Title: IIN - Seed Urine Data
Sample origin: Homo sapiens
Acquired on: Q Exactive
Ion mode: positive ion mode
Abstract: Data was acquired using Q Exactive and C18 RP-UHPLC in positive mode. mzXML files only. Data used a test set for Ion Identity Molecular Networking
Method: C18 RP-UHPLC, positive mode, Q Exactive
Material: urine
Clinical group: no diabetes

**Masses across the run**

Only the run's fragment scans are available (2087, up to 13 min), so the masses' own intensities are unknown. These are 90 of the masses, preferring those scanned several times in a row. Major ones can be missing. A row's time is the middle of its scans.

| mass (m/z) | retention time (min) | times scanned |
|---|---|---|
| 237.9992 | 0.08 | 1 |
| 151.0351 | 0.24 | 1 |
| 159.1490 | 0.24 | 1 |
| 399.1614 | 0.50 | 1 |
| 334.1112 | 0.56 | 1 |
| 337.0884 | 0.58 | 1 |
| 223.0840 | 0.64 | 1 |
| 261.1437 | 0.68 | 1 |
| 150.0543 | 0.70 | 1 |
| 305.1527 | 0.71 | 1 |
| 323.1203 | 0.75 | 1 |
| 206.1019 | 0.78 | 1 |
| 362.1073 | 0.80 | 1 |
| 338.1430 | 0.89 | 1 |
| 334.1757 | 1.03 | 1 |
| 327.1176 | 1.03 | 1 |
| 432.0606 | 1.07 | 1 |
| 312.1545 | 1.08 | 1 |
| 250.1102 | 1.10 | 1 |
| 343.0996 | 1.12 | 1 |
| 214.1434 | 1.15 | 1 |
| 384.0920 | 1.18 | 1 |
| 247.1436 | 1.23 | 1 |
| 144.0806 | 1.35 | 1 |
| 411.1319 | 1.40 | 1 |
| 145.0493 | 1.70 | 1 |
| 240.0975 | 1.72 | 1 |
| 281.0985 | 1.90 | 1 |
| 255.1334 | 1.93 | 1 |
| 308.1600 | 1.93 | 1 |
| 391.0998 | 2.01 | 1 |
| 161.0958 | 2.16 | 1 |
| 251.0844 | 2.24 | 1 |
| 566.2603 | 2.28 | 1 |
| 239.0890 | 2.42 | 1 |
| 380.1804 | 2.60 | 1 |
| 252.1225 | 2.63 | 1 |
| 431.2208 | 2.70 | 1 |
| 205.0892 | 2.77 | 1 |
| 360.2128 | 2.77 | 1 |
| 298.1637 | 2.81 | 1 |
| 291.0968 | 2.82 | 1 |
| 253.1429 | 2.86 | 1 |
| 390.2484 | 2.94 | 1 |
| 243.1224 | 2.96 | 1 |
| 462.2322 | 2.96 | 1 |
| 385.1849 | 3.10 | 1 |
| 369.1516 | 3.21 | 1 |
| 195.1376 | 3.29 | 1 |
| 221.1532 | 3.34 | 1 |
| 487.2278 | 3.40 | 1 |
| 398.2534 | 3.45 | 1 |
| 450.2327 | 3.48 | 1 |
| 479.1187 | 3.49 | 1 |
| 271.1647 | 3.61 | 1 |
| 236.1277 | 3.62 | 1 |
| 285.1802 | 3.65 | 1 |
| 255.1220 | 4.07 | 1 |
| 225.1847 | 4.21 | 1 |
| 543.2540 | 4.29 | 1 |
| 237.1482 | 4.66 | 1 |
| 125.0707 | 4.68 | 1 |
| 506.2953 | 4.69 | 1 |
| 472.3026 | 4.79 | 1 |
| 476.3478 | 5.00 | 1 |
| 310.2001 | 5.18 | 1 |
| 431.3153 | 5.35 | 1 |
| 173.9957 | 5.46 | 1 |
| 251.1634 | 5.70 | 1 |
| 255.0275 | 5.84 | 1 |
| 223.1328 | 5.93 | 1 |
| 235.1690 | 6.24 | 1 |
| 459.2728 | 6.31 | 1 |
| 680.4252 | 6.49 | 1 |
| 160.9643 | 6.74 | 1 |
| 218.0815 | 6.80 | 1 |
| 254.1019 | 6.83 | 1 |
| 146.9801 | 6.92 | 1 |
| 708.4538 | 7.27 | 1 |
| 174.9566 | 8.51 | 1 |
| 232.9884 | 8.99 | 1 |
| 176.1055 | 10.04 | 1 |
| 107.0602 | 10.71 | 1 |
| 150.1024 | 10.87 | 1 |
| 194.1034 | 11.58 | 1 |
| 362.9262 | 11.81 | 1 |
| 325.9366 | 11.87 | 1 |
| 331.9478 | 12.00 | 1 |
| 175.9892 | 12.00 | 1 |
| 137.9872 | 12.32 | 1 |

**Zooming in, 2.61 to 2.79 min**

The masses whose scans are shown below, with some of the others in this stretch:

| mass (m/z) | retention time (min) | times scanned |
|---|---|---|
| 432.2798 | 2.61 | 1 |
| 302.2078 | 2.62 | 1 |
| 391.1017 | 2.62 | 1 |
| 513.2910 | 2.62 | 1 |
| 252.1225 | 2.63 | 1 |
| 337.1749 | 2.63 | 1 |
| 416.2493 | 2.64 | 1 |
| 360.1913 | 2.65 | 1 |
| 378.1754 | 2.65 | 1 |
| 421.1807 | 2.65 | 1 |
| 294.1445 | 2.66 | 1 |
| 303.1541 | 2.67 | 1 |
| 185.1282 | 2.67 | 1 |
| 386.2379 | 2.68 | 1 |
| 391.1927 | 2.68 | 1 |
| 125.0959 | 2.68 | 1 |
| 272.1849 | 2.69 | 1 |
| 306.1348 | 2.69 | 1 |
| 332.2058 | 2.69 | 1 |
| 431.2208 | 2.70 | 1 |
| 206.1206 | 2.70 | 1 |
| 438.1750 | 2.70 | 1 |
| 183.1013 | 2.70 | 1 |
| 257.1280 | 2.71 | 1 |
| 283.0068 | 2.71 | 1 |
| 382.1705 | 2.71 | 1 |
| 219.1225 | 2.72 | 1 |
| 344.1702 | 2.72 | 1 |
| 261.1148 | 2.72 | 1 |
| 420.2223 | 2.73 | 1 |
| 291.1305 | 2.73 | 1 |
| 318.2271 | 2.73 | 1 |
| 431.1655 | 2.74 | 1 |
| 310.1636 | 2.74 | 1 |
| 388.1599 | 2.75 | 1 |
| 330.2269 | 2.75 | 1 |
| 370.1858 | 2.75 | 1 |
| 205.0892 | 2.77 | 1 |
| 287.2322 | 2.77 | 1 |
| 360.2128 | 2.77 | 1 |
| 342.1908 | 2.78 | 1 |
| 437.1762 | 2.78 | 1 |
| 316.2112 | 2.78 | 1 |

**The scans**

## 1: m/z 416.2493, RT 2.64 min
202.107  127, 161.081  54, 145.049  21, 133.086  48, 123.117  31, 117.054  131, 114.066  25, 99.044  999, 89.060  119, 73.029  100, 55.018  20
Ion C17H38NO10+, likely [M+NH4]+ of C17H34O10; structure open.
Assigned peaks: 202.107 = C9H16NO4+; 161.081 = C7H13O4+; 133.086 = C6H13O3+; 117.054 = C5H9O3+; 99.044 = C5H7O2+; 89.060 = C4H9O2+; 73.029 = C3H5O2+
Possible structures for C17H34O10 [M+NH4]+ (probability): O=C(O)CCOCCOCCOCCOCCOCCOCCOCCO: 26%; O=C(CCOCCOCCOCCOCCOCCOCCO)OCCO (in silico): 5%; O=C(CCOCCOCCOCCOCCO)OCCOCCOCCO (in silico): 3%; not listed: 66%

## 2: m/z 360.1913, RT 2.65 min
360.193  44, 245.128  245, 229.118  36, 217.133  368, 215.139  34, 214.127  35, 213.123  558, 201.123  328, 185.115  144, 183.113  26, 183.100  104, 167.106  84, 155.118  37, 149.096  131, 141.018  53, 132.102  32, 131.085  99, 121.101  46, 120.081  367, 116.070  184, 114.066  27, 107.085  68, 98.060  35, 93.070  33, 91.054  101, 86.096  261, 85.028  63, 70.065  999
[M+H]+ of C19H25N3O4; probably Phe-Pro-Pro, NC(Cc1ccccc1)C(=O)N1CCCC1C(=O)N1CCCC1C(=O)O or a near isomer. Likely class: Polypeptides.
Assigned peaks: 360.193 = C19H26N3O4+ (precursor); 245.128 = C14H17N2O2+; 217.133 = C13H17N2O+; 213.123 = C10H17N2O3+; 201.123 = C9H17N2O3+; 183.100 = C8H13N3O2+•; 167.106 = C10H15O2+; 149.096 = C10H13O+; 141.018 = C6H5O4+; 131.085 = C10H11+; 121.101 = C9H13+; 120.081 = C8H10N+; 116.070 = C5H10NO2+; 107.085 = C8H11+; 91.054 = C7H7+; 86.096 = C5H12N+; 85.028 = C4H5O2+; 70.065 = C4H8N+

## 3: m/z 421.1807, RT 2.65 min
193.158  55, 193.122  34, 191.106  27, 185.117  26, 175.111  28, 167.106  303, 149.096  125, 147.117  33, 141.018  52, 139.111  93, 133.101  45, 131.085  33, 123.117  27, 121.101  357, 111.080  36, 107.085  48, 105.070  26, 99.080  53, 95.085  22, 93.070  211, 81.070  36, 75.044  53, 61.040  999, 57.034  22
Ion formula probably C17H29N2O10+. This ion alone may not settle the call.
Assigned peaks: 193.158 = C13H21O+; 167.106 = C10H15O2+; 149.096 = C10H13O+; 141.018 = C6H5O4+; 139.111 = C9H15O+; 133.101 = C10H13+; 121.101 = C9H13+; 107.085 = C8H11+; 99.080 = C6H11O+; 93.070 = C7H9+; 75.044 = C3H7O2+

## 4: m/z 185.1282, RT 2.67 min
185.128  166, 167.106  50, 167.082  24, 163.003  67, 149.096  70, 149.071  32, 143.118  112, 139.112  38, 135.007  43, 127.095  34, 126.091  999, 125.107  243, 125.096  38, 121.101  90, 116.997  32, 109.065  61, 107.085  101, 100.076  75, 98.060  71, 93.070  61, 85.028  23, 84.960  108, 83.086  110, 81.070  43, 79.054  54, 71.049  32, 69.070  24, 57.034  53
Ion C9H17N2O2+, likely [M+H]+ of C9H16N2O2; structure open.
Assigned peaks: 185.128 = C9H17N2O2+ (precursor); 143.118 = C7H15N2O+ loss of C2H2O; 126.091 = C7H12NO+ loss of C2H5NO; 125.107 = C7H13N2+ loss of C2H4O2; 109.065 = C7H9O+ loss of C2H8N2O; 107.085 = C8H11+ loss of CH6N2O2; 100.076 = C5H10NO+ loss of C4H7NO; 98.060 = C5H8NO+ loss of C4H9NO; 93.070 = C7H9+ loss of C2H8N2O2; 83.086 = C6H11+; 81.070 = C6H9+; 79.054 = C6H7+; 57.034 = C3H5O+
Possible structures for C9H16N2O2 [M+H]+ (probability): N-[3-(2-oxopyrrolidin-1-yl)propyl]acetamide, CC(=O)NCCCN1CCCC1=O: 41%; not listed: 59%

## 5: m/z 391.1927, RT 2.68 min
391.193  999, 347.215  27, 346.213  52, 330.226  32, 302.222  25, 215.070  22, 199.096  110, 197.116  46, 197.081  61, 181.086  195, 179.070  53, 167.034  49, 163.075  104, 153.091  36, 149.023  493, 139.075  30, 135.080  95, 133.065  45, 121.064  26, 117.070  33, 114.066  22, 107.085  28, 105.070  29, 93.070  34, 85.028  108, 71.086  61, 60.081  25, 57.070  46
Ion C16H32NaO9+, likely [M+Na]+ of C16H32O9; structure open. This ion alone may not settle the call.
Assigned peaks: 391.193 = C16H32NaO9+ (precursor); 199.096 = C10H15O4+; 197.116 = C11H17O3+; 197.081 = C10H13O4+; 181.086 = C10H13O3+; 179.070 = C10H11O3+; 167.034 = C8H7O4+; 163.075 = C10H11O2+; 153.091 = C9H13O2+; 149.023 = C8H5O3+; 139.075 = C8H11O2+; 135.080 = C9H11O+; 133.065 = C9H9O+; 121.064 = C8H9O+; 117.070 = C9H9+; 107.085 = C8H11+; 105.070 = C8H9+; 93.070 = C7H9+; 85.028 = C4H5O2+; 71.086 = C5H11+; 57.070 = C4H9+

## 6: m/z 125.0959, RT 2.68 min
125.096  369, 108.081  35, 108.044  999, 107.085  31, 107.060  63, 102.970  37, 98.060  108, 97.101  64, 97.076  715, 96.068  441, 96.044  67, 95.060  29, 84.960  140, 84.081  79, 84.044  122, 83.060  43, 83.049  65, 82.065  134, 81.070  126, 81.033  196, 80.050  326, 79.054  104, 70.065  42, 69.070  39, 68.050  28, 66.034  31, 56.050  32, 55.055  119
The ion is C8H13O+.

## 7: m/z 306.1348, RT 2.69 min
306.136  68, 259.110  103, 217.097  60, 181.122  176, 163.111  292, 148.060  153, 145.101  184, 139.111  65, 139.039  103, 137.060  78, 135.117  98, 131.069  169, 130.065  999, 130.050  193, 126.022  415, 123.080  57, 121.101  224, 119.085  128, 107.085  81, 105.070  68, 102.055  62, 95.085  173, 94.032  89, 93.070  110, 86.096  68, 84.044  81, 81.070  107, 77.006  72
Ion formula probably C16H21ClN3O+. This spectrum alone may not be enough to confirm it.
Assigned peaks: 306.136 = C16H21ClN3O+ (precursor); 163.111 = C11H15O+; 145.101 = C11H13+; 139.111 = C9H15O+; 135.117 = C10H15+; 130.065 = C9H8N+; 123.080 = C8H11O+; 121.101 = C9H13+; 119.085 = C9H11+; 107.085 = C8H11+; 105.070 = C8H9+; 95.085 = C7H11+; 93.070 = C7H9+; 86.096 = C5H12N+; 84.044 = C4H6NO+; 81.070 = C6H9+
Possible structures for C16H20ClN3O [M+H]+ (probability): CC(=O)NCCCC(C)Nc1ccnc2cc(Cl)ccc12: 15%; not listed: 85%

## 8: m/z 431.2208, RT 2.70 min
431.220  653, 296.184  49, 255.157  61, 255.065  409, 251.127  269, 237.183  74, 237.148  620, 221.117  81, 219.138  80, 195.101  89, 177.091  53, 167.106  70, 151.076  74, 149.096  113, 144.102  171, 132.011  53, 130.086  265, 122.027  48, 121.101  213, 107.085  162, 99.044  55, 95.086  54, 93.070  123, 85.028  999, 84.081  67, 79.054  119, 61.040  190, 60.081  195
Ion formula probably C20H35N2O6S+.
Assigned peaks: 431.220 = C20H35N2O6S+ (precursor); 296.184 = C16H26NO4+; 255.065 = C7H15N2O6S+; 251.127 = C14H19O4+; 237.148 = C14H21O3+; 221.117 = C13H17O3+; 219.138 = C14H19O2+; 195.101 = C11H15O3+; 177.091 = C11H13O2+; 167.106 = C10H15O2+; 151.076 = C9H11O2+; 149.096 = C10H13O+; 144.102 = C7H14NO2+; 132.011 = C4H6NO2S+; 130.086 = C6H12NO2+; 122.027 = C3H8NO2S+; 121.101 = C9H13+; 107.085 = C8H11+; 99.044 = C5H7O2+; 95.086 = C7H11+; 93.070 = C7H9+; 85.028 = C4H5O2+; 84.081 = C5H10N+; 79.054 = C6H7+; 60.081 = C3H10N+

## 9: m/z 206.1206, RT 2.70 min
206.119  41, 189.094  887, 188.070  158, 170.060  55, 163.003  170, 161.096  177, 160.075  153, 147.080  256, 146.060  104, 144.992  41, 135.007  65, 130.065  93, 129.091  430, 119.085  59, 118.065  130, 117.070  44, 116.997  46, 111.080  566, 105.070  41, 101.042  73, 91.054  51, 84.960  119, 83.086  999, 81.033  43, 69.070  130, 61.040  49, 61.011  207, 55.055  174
Ion formula probably C9H20NO2S+.
Assigned peaks: 206.119 = C9H20NO2S+ (precursor); 189.094 = C9H17O2S+ loss of NH3; 129.091 = C7H13O2+ loss of C2H7NS; 119.085 = C9H11+; 111.080 = C7H11O+; 105.070 = C8H9+; 101.042 = C5H9S+; 91.054 = C7H7+; 83.086 = C6H11+; 81.033 = C5H5O+; 69.070 = C5H9+; 61.011 = C2H5S+; 55.055 = C4H7+

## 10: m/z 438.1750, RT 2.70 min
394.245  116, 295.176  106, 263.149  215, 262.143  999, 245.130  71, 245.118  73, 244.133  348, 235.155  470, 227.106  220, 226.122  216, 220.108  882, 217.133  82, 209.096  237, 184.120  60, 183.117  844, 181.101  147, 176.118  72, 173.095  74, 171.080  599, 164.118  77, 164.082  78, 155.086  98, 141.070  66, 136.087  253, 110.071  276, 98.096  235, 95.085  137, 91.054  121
Ion C21H28NO9+, likely [M+H]+ of C21H27NO9; structure open. Likely class: Organooxygen compounds.
Assigned peaks: 262.143 = C15H20NO3+; 245.118 = C15H17O3+; 244.133 = C15H18NO2+; 227.106 = C15H15O2+; 226.122 = C15H16NO+; 209.096 = C15H13O+; 183.117 = C14H15+; 181.101 = C14H13+; 173.095 = C12H13O+; 171.080 = C12H11O+; 155.086 = C12H11+; 141.070 = C11H9+; 98.096 = C6H12N+; 95.085 = C7H11+; 91.054 = C7H7+

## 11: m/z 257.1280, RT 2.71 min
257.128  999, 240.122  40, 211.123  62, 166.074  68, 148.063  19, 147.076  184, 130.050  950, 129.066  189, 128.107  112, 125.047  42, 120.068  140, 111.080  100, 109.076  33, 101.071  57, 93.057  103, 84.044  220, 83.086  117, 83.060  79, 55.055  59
Ion formula probably C15H17N2O2+.

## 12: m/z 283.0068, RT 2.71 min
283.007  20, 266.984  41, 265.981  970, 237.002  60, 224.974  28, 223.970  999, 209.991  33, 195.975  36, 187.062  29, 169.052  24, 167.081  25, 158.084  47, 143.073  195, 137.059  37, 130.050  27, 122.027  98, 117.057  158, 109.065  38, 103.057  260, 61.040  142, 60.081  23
[M+H]+ of C11H11BrN2O2; a weak lead is 5-Bromo-tryptophan, NC(Cc1c[nH]c2ccc(Br)cc12)C(=O)O or something close to it. Likely class: Indoles and derivatives.
Assigned peaks: 283.007 = C11H12BrN2O2+ (precursor); 265.981 = C11H9BrNO2+ loss of NH3; 237.002 = C10H10BrN2+ loss of CH2O2; 223.970 = C9H7BrNO+ loss of C2H5NO; 143.073 = C10H9N+•; 117.057 = C8H7N+•
Possible structures for C11H11BrN2O2 [M+H]+ (probability): 5-Bromo-tryptophan, NC(Cc1c[nH]c2ccc(Br)cc12)C(=O)O: 22%; 2-amino-3-(6-bromo-1H-indol-3-yl)propanoic acid, NC(Cc1c[nH]c2cc(Br)ccc12)C(=O)O: 18%; not listed: 60%

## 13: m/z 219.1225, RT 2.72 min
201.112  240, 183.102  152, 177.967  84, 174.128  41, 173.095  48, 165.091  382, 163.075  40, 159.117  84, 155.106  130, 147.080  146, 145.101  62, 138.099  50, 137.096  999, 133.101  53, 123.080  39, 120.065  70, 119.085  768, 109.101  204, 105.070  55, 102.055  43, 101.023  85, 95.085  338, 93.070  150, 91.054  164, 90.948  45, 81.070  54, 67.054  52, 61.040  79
[M+H]+ of C10H18O5; a weak lead is 4-hydroxydecanedioic acid, O=C(O)CCCCCC(O)CCC(=O)O or something close to it. Likely class: Hydroxy acids and derivatives.
Assigned peaks: 201.112 = C10H17O4+ loss of H2O; 183.102 = C10H15O3+ loss of 2 H2O; 165.091 = C10H13O2+ loss of 3 H2O; 155.106 = C9H15O2+ loss of CH2O2 + H2O; 147.080 = C10H11O+; 137.096 = C9H13O+; 119.085 = C9H11+; 109.101 = C8H13+; 105.070 = C8H9+; 101.023 = C4H5O3+; 95.085 = C7H11+; 93.070 = C7H9+; 91.054 = C7H7+; 81.070 = C6H9+; 67.054 = C5H7+

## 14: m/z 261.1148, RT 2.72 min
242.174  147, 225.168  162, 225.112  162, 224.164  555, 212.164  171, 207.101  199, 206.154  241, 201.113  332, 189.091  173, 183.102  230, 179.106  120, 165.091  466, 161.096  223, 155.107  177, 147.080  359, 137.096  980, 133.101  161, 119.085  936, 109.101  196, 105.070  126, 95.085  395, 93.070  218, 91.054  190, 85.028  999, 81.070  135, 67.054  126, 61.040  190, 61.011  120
Small ions: 155.107 C9H15O2+, 137.096 C9H13O+, 133.101 C10H13+, 119.085 C9H11+, 109.101 C8H13+, 105.070 C8H9+, 95.085 C7H11+, 93.070 C7H9+, 91.054 C7H7+, 85.028 C4H5O2+, 81.070 C6H9+, 67.054 C5H7+. Often a marker: 91.054 (benzyl or tropylium); isomers are possible.

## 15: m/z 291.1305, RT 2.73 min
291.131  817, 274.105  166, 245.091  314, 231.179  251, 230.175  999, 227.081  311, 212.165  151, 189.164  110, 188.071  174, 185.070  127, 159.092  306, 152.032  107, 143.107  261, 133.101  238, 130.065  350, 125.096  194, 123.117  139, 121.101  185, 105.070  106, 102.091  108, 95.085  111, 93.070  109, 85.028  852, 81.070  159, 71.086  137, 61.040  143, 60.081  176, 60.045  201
Ion C13H20N2NaO4+, likely [M+Na]+ of C13H20N2O4; structure open. Likely class: Carboxylic acids and derivatives. A better scan would help confirm this.
Assigned peaks: 291.131 = C13H20N2NaO4+ (precursor); 274.105 = C13H17NNaO4+ loss of NH3; 188.071 = C11H10NO2+; 185.070 = C11H9N2O+; 159.092 = C10H11N2+; 152.032 = C5H7NNaO3+; 143.107 = C8H15O2+; 133.101 = C10H13+; 130.065 = C9H8N+; 125.096 = C8H13O+; 123.117 = C9H15+; 121.101 = C9H13+; 105.070 = C8H9+; 102.091 = C5H12NO+; 95.085 = C7H11+; 93.070 = C7H9+; 85.028 = C4H5O2+; 81.070 = C6H9+; 71.086 = C5H11+; 60.081 = C3H10N+; 60.045 = C2H6NO+

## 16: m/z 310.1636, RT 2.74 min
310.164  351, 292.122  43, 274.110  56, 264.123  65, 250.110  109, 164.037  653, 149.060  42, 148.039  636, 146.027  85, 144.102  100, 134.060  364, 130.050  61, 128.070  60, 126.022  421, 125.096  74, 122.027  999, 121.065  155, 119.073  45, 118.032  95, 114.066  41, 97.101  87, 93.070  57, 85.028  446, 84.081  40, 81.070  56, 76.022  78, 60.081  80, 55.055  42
Ion formula probably C16H24NO5+. A better scan would help confirm this.

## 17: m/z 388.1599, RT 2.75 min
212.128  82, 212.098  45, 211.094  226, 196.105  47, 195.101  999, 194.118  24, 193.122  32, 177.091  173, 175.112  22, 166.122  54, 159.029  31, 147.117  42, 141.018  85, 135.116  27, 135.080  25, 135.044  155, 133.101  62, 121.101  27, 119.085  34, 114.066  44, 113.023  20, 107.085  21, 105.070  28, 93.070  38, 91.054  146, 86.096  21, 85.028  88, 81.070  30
Ion C17H26NO9+, likely [M+NH4]+ of C17H22O9; structure open.
Assigned peaks: 212.128 = C11H18NO3+; 195.101 = C11H15O3+; 177.091 = C11H13O2+; 166.122 = C10H16NO+; 147.117 = C11H15+; 141.018 = C6H5O4+; 135.044 = C8H7O2+; 133.101 = C10H13+; 91.054 = C7H7+; 85.028 = C4H5O2+

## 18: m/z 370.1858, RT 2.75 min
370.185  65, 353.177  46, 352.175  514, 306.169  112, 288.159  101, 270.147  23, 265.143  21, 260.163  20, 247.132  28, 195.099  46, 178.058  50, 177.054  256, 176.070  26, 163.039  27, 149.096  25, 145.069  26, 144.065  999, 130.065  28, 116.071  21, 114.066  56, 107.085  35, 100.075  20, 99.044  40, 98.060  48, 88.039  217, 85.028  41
Ion C18H28NO7+, likely [M+H]+ of C18H27NO7; structure open.
Assigned peaks: 370.185 = C18H28NO7+ (precursor); 352.175 = C18H26NO6+ loss of H2O; 306.169 = C17H24NO4+ loss of CH2O2 + H2O; 288.159 = C17H22NO3+; 177.054 = C10H9O3+; 144.065 = C6H10NO3+; 99.044 = C5H7O2+; 98.060 = C5H8NO+; 88.039 = C3H6NO2+; 85.028 = C4H5O2+

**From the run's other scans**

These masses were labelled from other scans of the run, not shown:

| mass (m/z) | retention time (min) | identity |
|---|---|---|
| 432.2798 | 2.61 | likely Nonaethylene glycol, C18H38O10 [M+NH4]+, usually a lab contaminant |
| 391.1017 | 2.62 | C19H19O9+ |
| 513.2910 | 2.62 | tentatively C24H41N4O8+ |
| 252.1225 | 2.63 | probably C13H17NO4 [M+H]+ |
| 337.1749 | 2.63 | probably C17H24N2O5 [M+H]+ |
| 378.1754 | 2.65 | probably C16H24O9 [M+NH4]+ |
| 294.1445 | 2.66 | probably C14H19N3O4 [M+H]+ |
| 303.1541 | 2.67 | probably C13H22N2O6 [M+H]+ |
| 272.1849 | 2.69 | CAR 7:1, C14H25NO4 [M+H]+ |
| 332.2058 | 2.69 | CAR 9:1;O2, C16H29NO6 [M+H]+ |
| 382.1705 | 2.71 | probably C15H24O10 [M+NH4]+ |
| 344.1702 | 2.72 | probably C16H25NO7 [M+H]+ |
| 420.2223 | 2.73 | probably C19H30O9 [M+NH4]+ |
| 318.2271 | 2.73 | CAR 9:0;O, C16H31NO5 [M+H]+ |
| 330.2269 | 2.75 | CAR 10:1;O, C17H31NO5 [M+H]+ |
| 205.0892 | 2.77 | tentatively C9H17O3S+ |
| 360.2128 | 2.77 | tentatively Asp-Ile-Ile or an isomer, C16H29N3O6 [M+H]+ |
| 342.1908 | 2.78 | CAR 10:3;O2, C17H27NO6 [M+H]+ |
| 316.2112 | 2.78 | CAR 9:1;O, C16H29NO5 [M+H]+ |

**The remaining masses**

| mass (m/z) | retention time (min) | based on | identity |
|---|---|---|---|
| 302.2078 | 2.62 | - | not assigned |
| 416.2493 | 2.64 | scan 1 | probably C17H34O10 [M+NH4]+ |
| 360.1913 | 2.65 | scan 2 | likely Phe-Pro-Pro or an isomer, C19H25N3O4 [M+H]+ |
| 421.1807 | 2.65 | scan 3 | tentatively C17H29N2O10+ |
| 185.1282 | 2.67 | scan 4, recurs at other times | probably C9H16N2O2 [M+H]+ (perhaps background, or a peak's tail) |
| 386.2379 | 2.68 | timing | probably [M+NH4]+ of the molecule that gives 391.1927 (C16H32O9) |
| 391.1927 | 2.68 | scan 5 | probably C16H32O9 [M+Na]+ |
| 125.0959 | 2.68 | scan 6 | probably C8H13O+ |
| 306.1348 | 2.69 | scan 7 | tentatively C16H21ClN3O+ |
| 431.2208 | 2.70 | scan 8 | tentatively C20H35N2O6S+ |
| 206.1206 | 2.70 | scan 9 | tentatively C9H20NO2S+ |
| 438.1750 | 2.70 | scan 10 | probably C21H27NO9 [M+H]+ |
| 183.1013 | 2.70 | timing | probably [M+H-2H2O]+ of the molecule that gives 219.1225 (tentatively 4-hydroxydecanedioic acid or an isomer) |
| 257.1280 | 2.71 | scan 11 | tentatively C15H17N2O2+ |
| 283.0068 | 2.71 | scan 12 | tentatively 5-Bromo-tryptophan or an isomer, C11H11BrN2O2 [M+H]+ |
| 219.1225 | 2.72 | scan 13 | tentatively 4-hydroxydecanedioic acid or an isomer, C10H18O5 [M+H]+ |
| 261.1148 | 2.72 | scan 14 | not assigned |
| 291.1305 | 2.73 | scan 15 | probably C13H20N2O4 [M+Na]+ |
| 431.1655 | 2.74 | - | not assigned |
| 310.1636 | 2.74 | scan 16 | tentatively C16H24NO5+ |
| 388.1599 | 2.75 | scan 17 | probably C17H22O9 [M+NH4]+ |
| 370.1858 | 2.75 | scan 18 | probably C18H27NO7 [M+H]+ |
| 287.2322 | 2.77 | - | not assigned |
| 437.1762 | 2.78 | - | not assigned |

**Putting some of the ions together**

- At 2.68 min, 2 masses probably come from one molecule, C16H32O9: 391.1927 [M+Na]+ and 386.2379 [M+NH4]+.
- At 2.72 min, 2 masses probably come from one molecule, tentatively 4-hydroxydecanedioic acid or an isomer (C10H18O5): 219.1225 [M+H]+ and 183.1013 [M+H-2H2O]+.